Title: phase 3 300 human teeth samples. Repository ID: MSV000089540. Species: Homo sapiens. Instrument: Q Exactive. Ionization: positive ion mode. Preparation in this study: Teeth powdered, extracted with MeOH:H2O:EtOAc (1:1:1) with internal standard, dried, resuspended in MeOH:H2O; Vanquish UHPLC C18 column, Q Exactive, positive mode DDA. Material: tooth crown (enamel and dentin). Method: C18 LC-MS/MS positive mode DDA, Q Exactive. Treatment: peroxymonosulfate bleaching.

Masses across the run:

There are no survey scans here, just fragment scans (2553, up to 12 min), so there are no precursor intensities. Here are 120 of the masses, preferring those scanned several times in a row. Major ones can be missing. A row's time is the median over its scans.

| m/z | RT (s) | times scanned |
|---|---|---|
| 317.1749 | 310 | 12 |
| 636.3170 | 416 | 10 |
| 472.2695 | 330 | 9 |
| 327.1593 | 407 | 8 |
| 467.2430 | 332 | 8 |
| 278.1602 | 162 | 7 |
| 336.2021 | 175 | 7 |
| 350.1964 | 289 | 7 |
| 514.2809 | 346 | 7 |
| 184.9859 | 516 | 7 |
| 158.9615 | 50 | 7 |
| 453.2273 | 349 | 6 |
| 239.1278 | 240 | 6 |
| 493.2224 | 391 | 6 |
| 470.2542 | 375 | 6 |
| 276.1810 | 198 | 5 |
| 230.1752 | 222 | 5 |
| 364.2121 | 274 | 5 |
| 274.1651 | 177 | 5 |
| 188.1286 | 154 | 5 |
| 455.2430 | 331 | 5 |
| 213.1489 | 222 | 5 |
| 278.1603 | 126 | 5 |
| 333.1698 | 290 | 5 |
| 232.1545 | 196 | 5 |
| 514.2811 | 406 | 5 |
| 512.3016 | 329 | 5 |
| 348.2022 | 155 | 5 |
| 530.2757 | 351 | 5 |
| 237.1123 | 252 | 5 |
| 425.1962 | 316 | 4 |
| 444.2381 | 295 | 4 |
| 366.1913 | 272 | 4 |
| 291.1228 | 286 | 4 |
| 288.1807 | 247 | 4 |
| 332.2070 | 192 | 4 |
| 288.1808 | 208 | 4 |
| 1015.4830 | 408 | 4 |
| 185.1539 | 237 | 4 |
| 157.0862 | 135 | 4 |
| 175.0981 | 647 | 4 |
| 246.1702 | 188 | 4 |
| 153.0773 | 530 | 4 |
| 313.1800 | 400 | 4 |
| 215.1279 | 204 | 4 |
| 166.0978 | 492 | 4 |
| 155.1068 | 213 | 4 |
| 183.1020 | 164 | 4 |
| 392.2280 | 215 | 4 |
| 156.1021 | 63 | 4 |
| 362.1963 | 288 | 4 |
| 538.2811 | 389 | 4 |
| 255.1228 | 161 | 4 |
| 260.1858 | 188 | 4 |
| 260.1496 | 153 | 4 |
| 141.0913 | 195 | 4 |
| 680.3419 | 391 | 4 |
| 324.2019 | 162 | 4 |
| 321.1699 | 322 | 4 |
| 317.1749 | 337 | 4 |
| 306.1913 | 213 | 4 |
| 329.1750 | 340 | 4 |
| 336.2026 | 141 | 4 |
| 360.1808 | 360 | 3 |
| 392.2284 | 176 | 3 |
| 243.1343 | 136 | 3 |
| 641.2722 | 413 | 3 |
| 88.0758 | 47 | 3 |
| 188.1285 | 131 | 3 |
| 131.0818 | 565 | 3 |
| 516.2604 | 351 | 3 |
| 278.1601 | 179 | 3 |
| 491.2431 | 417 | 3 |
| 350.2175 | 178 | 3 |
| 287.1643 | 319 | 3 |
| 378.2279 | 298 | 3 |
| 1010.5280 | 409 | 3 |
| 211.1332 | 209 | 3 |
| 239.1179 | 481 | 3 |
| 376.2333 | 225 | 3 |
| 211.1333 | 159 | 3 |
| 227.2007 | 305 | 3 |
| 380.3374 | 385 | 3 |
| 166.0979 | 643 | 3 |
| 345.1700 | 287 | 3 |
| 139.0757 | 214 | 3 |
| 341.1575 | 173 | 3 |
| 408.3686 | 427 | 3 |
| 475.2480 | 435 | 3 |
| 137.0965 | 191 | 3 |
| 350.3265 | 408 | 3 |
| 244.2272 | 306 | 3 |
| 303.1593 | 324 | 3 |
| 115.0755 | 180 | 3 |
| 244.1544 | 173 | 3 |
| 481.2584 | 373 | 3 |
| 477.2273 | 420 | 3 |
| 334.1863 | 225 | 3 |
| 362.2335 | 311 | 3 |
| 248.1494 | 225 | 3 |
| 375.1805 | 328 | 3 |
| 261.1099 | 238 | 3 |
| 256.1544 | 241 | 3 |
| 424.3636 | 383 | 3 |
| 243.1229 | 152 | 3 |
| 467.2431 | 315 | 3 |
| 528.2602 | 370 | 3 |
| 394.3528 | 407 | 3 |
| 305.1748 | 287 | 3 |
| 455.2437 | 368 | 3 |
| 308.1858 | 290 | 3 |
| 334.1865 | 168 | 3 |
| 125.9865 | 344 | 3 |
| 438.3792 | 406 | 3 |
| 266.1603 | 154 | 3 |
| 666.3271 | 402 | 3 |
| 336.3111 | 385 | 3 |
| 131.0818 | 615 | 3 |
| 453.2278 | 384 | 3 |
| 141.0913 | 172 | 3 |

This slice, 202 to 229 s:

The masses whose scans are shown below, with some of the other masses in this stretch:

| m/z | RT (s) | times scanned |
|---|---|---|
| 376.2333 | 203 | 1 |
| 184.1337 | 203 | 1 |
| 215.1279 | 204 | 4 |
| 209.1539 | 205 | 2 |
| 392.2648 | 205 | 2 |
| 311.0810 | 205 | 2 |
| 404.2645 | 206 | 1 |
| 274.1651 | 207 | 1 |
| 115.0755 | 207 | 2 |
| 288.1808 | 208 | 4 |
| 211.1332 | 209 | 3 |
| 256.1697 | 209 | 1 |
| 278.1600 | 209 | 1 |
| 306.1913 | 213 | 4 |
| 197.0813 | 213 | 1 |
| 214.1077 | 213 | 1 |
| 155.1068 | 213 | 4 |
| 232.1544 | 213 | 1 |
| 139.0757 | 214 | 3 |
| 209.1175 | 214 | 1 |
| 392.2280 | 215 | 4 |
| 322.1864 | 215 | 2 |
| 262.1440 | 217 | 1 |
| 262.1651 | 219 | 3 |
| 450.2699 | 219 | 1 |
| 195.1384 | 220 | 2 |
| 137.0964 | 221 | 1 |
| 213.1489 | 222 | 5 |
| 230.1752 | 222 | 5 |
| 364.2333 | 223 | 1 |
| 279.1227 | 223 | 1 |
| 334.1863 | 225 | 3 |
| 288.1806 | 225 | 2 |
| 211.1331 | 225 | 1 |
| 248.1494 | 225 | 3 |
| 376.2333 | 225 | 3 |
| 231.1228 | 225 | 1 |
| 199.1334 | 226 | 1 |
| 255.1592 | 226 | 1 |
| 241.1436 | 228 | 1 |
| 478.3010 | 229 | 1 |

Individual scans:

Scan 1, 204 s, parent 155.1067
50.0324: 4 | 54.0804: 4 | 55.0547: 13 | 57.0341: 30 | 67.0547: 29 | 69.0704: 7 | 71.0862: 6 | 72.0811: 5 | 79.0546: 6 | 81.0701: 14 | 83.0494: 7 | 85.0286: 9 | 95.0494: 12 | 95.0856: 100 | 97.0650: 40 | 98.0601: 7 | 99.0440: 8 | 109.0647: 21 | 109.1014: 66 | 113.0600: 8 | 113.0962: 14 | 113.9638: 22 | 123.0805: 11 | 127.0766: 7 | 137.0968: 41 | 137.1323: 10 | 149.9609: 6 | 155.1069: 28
Ion C9H15O2+, likely [M+H]+ of C9H14O2; structure open.

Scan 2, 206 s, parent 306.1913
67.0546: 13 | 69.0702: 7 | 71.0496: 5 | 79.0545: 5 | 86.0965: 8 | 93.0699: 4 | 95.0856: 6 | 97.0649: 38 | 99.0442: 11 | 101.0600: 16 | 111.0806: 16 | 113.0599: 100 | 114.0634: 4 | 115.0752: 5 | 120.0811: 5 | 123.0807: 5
Ion C14H28NO6+, likely [M+NH4]+ of C14H24O6; structure open.

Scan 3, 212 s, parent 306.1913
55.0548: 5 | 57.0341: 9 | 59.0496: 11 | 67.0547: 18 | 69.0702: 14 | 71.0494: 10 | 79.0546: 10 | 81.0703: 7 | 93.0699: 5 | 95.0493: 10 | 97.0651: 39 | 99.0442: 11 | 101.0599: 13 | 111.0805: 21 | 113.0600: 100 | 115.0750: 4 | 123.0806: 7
Assigned product ions: 113.0600 C6H9O2+, 97.0651 C6H9O+. Ion C14H28NO6+, likely [M+NH4]+ of C14H24O6; structure open.

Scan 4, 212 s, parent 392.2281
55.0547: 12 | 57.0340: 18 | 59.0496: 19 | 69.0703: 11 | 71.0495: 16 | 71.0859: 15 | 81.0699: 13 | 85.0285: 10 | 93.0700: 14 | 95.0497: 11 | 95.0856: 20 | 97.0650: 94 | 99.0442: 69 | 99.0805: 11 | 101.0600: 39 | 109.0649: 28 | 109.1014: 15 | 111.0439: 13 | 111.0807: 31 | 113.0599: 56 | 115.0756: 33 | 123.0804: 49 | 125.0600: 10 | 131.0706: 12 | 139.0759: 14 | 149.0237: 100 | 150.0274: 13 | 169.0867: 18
Assigned ions: 149.0237 C8H5O3+, 115.0756 C6H11O2+, 113.0599 C6H9O2+, 101.0600 C5H9O2+, 99.0442 C5H7O2+, 97.0650 C6H9O+. Ion C18H34NO8+, likely [M+NH4]+ of C18H30O8; structure open.

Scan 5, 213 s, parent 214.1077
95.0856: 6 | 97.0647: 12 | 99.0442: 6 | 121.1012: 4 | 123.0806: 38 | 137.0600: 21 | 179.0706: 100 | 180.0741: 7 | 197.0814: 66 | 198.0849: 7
Fragment formulas: 197.0814 C10H13O4+, 179.0706 C10H11O3+, 137.0600 C8H9O2+. The ion is C10H16NO4+.

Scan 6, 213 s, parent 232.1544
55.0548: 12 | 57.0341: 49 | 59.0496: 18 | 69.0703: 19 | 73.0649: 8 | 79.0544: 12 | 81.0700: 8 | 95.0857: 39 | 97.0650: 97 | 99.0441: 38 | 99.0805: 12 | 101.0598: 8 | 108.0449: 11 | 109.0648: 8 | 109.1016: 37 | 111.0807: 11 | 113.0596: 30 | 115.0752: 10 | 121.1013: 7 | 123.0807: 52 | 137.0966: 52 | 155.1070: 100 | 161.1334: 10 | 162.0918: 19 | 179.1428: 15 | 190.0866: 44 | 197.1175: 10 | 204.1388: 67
Assigned product ions: 155.1070 C9H15O2+, 137.0966 C9H13O+, 97.0650 C6H9O+. Ion C11H22NO4+, likely [M+NH4]+ of C11H18O4; structure open.

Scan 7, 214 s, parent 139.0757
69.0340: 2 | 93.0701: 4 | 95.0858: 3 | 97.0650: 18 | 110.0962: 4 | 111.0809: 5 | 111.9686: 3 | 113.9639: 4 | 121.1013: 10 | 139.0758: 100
Fragment formulas: 111.0809 C7H11O+, 97.0650 C6H9O+. The ion is C8H11O2+.
Candidates for C8H10O2 [M+H]+, with the chance of each:
  Anisyl alcohol, COc1ccc(CO)cc1 5%
  [(E)-hex-2-en-4-ynyl] acetate, CC#CC=CCOC(C)=O 4%
  3-Acetyl-2,5-dimethylfuran, CC(=O)c1cc(C)oc1C 3%
  none of these 88%

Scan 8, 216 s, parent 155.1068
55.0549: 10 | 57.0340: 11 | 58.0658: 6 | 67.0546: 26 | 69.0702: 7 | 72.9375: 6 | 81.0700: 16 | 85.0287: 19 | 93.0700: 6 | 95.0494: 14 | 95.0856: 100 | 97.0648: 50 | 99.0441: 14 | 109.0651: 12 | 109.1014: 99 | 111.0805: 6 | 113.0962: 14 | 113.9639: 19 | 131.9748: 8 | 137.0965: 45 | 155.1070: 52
The ion is C9H15O2+.

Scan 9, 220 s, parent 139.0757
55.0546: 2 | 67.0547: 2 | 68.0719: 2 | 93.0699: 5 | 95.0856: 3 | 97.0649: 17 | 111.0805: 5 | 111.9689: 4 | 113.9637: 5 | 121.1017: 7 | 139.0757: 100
The ion is C8H11O2+.
Candidates for C8H10O2 [M+H]+, with the chance of each:
  Anisyl alcohol, COc1ccc(CO)cc1 5%
  [(E)-hex-2-en-4-ynyl] acetate, CC#CC=CCOC(C)=O 4%
  3-Acetyl-2,5-dimethylfuran, CC(=O)c1cc(C)oc1C 3%
  none of these 88%

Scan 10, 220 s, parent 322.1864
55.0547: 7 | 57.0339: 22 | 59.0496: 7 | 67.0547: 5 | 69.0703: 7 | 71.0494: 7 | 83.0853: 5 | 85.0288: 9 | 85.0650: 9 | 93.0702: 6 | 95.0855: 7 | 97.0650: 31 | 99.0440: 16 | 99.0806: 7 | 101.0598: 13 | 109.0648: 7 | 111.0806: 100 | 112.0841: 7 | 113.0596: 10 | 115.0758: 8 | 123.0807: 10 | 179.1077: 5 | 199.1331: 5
Fragment formulas: 111.0806 C7H11O+, 97.0650 C6H9O+. Ion C14H28NO7+, likely [M+NH4]+ of C14H24O7; structure open.

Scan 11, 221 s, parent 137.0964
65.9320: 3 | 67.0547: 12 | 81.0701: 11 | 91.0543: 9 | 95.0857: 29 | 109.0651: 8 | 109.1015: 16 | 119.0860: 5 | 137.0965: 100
The ion is C9H13O+.

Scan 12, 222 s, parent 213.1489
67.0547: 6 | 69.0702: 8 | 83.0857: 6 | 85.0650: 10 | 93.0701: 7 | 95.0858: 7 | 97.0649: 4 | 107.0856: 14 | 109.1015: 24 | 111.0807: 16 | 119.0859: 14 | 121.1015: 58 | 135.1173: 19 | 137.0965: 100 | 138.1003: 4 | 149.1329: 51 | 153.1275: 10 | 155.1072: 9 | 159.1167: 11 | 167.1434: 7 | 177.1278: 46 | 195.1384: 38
Assigned ions: 149.1329 C11H17+, 137.0965 C9H13O+, 121.1015 C9H13+. Ion C12H21O3+, likely [M+H]+ of C12H20O3; structure open.

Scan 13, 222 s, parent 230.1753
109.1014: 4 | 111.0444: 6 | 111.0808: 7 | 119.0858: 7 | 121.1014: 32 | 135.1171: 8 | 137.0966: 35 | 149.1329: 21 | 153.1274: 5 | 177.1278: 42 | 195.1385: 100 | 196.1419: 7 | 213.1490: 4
Comes out with scan 12, and together they fit one molecule, C12H20O3, as [M+H]+ there and [M+NH4]+ here. So this ion is probably C12H24NO3+.

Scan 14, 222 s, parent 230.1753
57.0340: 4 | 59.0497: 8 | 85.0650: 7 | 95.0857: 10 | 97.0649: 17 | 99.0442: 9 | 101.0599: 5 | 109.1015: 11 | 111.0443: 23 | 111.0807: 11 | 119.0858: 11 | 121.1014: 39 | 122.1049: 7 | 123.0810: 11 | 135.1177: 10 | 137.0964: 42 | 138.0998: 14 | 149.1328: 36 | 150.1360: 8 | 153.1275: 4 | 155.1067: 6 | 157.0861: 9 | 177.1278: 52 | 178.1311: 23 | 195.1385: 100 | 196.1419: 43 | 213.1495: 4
Elutes with scan 12, and together they fit one molecule, C12H20O3, as [M+H]+ there and [M+NH4]+ here. So this ion is probably C12H24NO3+.

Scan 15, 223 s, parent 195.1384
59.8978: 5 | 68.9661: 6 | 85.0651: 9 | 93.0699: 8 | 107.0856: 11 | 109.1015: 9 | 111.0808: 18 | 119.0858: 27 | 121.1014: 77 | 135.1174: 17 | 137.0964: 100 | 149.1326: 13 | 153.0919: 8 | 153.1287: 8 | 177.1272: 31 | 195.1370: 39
The ion is C12H19O2+.

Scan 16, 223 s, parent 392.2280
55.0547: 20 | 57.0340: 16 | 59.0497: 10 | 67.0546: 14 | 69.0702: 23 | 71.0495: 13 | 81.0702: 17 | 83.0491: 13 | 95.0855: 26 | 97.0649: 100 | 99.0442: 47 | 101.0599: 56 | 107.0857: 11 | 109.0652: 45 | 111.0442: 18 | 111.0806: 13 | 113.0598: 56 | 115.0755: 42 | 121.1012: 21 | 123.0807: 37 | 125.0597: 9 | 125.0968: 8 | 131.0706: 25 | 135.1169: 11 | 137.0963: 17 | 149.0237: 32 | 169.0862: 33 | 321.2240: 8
Assigned product ions: 101.0599 C5H9O2+, 97.0649 C6H9O+. Ion C18H34NO8+, likely [M+NH4]+ of C18H30O8; structure open.
Candidates for C18H30O8 [M+NH4]+, with the chance of each:
  CC(OCC1CO1)C(OCC1CO1)C(OCC1CO1)C(C)OCC1CO1 7%
  C(OCC(COCC1CO1)C(COCC1CO1)COCC1CO1)C1CO1 4%
  none of these 89%

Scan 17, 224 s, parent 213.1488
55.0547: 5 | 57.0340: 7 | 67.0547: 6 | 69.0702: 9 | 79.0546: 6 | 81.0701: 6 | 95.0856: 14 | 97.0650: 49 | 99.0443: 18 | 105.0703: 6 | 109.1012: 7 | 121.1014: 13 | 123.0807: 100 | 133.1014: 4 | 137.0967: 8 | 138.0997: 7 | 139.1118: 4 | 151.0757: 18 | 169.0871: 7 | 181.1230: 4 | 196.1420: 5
The ion is C12H21O3+.

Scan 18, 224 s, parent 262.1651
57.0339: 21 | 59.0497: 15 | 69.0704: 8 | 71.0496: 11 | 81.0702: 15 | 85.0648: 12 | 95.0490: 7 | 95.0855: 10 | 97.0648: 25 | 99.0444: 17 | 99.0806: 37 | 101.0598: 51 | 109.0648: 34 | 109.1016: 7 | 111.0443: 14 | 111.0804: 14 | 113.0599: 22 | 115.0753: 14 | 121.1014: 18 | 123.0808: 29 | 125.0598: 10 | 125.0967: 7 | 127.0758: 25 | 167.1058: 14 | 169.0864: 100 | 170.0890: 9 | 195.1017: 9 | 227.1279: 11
Ion C12H24NO5+, likely [M+NH4]+ of C12H20O5; structure open.

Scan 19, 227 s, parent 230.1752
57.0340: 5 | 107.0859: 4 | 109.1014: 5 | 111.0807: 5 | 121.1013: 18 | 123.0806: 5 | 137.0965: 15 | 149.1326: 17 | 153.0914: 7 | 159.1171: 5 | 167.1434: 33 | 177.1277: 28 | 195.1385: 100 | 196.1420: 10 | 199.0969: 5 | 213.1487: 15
Appears at about the same time as scan 12, and together they fit one molecule, C12H20O3, as [M+H]+ there and [M+NH4]+ here. The ion is then C12H24NO3+.

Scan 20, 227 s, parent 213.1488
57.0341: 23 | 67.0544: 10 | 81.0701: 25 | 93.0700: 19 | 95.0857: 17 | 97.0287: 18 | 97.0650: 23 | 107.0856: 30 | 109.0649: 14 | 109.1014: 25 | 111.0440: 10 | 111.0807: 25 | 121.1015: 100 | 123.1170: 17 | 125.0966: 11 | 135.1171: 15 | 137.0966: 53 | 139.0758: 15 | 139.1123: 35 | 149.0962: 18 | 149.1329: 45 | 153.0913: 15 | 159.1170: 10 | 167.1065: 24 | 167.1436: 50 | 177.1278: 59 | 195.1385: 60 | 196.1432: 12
Assigned ions: 195.1385 C12H19O2+, 121.1015 C9H13+. The ion is C12H21O3+.

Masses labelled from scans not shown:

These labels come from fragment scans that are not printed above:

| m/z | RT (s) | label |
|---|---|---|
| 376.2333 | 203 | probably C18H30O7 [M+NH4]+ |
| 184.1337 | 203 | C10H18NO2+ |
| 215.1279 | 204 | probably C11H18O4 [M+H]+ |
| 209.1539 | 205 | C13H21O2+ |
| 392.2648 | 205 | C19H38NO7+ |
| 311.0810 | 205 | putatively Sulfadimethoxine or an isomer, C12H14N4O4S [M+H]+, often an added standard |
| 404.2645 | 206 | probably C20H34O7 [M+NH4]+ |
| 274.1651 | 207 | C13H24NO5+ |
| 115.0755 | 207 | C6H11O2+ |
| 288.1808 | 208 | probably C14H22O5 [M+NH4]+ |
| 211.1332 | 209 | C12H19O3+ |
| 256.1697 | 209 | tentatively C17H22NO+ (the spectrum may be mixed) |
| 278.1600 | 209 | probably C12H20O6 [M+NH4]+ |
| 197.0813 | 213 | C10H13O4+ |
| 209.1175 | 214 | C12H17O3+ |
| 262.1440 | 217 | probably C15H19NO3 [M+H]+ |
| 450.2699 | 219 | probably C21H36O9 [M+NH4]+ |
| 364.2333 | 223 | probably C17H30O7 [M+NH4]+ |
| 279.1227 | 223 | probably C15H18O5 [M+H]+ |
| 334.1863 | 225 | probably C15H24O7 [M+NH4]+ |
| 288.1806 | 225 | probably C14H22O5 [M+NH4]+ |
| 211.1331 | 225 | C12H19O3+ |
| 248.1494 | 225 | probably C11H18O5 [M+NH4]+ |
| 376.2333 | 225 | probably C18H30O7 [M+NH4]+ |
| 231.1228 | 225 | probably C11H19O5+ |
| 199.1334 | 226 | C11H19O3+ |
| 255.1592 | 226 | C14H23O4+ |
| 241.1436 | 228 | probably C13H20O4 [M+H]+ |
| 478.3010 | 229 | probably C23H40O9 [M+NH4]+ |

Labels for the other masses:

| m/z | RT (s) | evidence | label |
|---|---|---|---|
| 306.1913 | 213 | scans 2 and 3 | probably C14H24O6 [M+NH4]+ |
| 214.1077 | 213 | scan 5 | C10H16NO4+ |
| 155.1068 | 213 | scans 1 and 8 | probably C9H14O2 [M+H]+ |
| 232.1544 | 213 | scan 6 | probably C11H18O4 [M+NH4]+ |
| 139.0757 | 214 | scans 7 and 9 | C8H11O2+ |
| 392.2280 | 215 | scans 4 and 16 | probably C18H30O8 [M+NH4]+ |
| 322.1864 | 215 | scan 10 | probably C14H24O7 [M+NH4]+ |
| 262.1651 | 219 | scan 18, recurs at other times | probably C12H20O5 [M+NH4]+ (perhaps background, or a peak's tail) |
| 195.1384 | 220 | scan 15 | C12H19O2+ |
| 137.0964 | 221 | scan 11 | C9H13O+ |
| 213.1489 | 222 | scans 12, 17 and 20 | probably C12H20O3 [M+H]+ |
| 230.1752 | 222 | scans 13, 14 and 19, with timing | probably [M+NH4]+ of the molecule that gives 213.1489 (C12H20O3) |

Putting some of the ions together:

- At 222 s, 2 masses probably come from one molecule, C12H20O3: 213.1489 [M+H]+ and 230.1752 [M+NH4]+.